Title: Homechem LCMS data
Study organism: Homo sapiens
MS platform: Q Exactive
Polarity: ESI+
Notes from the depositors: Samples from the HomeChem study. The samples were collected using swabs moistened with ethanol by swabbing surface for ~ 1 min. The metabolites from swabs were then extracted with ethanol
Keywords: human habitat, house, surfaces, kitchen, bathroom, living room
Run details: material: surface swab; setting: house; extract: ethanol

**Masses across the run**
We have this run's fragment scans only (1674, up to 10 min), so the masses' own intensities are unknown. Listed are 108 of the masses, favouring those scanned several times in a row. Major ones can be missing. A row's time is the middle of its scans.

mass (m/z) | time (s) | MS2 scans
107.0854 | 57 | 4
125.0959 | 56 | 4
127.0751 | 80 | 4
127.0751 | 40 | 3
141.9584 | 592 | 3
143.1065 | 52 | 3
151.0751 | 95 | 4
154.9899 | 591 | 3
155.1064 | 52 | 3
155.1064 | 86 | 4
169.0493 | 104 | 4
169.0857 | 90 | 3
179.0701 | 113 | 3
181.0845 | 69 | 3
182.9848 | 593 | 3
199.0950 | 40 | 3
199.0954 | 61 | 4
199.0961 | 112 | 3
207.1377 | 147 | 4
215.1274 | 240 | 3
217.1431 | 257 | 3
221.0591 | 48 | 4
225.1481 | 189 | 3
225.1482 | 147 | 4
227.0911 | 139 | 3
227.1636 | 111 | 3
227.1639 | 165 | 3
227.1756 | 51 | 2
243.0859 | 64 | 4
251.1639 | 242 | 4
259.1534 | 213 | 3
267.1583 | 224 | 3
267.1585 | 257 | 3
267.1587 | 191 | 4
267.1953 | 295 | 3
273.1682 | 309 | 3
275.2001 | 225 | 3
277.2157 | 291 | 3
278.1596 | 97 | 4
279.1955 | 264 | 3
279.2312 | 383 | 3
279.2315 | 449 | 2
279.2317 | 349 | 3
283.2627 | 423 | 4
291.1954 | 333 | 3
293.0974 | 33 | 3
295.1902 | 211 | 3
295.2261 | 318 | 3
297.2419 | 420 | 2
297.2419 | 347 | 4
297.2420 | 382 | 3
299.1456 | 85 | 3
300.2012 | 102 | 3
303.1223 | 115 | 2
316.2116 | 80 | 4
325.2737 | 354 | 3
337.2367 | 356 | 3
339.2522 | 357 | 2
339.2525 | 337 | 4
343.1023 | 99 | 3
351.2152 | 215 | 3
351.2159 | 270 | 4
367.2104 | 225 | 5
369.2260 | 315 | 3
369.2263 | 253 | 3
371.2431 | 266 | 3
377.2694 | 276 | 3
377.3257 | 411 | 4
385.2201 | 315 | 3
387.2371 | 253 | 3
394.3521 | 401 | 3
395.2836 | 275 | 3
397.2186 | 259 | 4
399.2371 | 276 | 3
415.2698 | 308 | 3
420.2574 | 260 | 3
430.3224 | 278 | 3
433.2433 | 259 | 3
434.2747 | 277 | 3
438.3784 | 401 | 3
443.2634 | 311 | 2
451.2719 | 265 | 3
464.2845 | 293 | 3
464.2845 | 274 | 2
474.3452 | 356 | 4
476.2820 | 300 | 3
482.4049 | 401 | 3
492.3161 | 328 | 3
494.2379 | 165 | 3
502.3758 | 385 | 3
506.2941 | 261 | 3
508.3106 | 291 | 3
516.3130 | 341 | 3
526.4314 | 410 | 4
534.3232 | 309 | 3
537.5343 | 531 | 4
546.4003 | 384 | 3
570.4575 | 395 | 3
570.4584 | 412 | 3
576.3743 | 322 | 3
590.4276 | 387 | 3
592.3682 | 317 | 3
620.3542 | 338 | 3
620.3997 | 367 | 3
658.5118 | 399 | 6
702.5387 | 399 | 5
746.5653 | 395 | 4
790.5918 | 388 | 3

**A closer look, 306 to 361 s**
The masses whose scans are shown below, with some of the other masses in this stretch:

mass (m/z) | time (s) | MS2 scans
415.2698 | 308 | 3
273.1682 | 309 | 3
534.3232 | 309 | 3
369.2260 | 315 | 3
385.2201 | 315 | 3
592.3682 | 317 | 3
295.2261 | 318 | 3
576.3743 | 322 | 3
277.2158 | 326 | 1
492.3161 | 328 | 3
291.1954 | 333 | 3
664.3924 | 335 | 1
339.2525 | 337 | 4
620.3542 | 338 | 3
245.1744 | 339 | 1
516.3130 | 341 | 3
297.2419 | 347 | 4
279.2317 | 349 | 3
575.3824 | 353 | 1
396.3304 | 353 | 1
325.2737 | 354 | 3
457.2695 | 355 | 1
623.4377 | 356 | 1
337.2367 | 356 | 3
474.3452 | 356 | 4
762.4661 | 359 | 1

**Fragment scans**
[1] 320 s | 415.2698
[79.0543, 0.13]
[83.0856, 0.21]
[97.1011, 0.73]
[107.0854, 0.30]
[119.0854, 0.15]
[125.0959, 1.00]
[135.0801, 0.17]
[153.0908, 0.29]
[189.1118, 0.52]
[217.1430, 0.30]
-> Best ion formula, uncertain: C22H39O7+. This ion alone may not settle the call. Estimated probability 0.51.
Peak formulas, by exact mass: 217.1430 C11H21O4+; 189.1118 C9H17O4+; 153.0908 C9H13O2+; 119.0854 C9H11+; 107.0854 C8H11+; 97.1011 C7H13+; 83.0856 C6H11+; 79.0543 C6H7+

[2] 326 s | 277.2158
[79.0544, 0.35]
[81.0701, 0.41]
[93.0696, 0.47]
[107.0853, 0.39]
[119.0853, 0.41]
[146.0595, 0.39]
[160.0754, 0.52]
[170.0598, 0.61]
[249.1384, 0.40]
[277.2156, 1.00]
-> The ion is C18H29O2+. Estimated probability 0.99.
Peak formulas, by exact mass: 277.2156 precursor; 119.0853 C9H11+; 107.0853 C8H11+; 93.0696 C7H9+; 81.0701 C6H9+; 79.0544 C6H7+

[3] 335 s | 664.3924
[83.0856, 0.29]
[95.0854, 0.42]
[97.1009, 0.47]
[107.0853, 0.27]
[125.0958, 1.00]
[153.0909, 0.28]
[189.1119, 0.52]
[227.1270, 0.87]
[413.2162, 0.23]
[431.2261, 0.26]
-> Ion C32H58NO13+, likely [M+NH4]+ of C32H54O13; structure open. A better scan would help confirm this. Estimated probability 0.75.
Peak formulas, by exact mass: 431.2261 C21H35O9+; 413.2162 C21H33O8+; 227.1270 C12H19O4+; 189.1119 C9H17O4+; 153.0909 C9H13O2+; 107.0853 C8H11+; 97.1009 C7H13+; 95.0854 C7H11+; 83.0856 C6H11+

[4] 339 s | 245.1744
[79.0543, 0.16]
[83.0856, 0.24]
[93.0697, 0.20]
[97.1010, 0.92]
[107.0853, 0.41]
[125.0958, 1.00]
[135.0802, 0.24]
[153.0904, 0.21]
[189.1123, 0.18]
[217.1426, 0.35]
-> Tentative: Diethyl azelate (C13H24O4, [M+H]+), CCOC(=O)CCCCCCCC(=O)OCC, or a close isomer. Compound class: Fatty Acyls.
Peak formulas, by exact mass: 217.1426 C11H21O4+ loss of C2H4; 107.0853 C8H11+; 97.1010 C7H13+; 93.0697 C7H9+; 83.0856 C6H11+

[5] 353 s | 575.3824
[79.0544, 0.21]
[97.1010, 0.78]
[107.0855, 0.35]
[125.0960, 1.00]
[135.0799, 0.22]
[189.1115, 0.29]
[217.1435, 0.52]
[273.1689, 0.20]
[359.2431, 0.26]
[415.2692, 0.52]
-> Fragments with one fitting formula: 107.0855 C8H11+, 97.1010 C7H13+, 79.0544 C6H7+.

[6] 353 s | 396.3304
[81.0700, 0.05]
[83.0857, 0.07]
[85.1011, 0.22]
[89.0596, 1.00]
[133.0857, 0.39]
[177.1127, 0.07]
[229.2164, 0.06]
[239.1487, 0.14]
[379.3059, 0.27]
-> [M+NH4]+ of C20H42O6; a weak lead is 2-[2-[2-[2-(2-decoxyethoxy)ethoxy]ethoxy]ethoxy]ethanol, CCCCCCCCCCOCCOCCOCCOCCOCCO or something close to it. Estimated probability 0.50. Class: Organooxygen compounds.
Peak formulas, by exact mass: 379.3059 C20H43O6+ loss of NH3; 239.1487 C10H23O6+; 177.1127 C8H17O4+; 133.0857 C6H13O3+; 89.0596 C4H9O2+; 85.1011 C6H13+; 83.0857 C6H11+; 81.0700 C6H9+

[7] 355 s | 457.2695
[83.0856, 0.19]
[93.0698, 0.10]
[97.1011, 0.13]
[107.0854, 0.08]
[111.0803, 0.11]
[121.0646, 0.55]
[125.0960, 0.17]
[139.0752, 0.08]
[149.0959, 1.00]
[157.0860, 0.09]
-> Fragments with one fitting formula: 157.0860 C8H13O3+, 149.0959 C10H13O+, 121.0646 C8H9O+, 111.0803 C7H11O+, 107.0854 C8H11+, 97.1011 C7H13+, 93.0698 C7H9+, 83.0856 C6H11+. Formula candidates: C24H42O6P+ 0.24.

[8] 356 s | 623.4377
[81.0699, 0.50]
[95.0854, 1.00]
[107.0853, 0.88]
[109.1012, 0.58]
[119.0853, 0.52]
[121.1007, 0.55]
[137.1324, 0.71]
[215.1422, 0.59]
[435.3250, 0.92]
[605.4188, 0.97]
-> Fragments with one fitting formula: 137.1324 C10H17+, 119.0853 C9H11+, 109.1012 C8H13+, 107.0853 C8H11+, 95.0854 C7H11+, 81.0699 C6H9+.

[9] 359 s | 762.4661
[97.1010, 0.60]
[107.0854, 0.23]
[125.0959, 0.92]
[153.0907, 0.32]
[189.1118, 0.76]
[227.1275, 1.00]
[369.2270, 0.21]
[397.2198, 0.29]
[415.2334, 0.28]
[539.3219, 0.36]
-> Fragments with one fitting formula: 107.0854 C8H11+, 97.1010 C7H13+.

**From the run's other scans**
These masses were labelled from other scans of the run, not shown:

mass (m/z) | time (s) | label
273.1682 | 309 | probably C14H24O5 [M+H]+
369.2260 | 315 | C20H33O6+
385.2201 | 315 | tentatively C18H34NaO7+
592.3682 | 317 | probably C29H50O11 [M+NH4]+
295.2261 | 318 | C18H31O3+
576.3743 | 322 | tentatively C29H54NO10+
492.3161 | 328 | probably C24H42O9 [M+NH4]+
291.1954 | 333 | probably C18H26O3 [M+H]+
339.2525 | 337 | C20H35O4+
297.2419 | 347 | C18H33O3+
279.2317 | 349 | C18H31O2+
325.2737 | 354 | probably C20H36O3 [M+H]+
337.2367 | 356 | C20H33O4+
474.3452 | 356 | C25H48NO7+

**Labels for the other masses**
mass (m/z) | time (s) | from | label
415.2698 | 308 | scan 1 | tentatively C22H39O7+
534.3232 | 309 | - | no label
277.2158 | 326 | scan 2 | C18H29O2+
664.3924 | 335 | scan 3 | probably C32H54O13 [M+NH4]+
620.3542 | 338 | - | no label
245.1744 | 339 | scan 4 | tentatively Diethyl azelate or an isomer, C13H24O4 [M+H]+, usually a lab contaminant
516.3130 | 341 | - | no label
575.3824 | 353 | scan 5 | no label
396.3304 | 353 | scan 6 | tentatively 2-[2-[2-[2-(2-decoxyethoxy)ethoxy]ethoxy]ethoxy]ethanol or an isomer, C20H42O6 [M+NH4]+, usually a lab contaminant
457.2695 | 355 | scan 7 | no label
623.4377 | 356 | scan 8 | no label
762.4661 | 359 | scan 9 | no label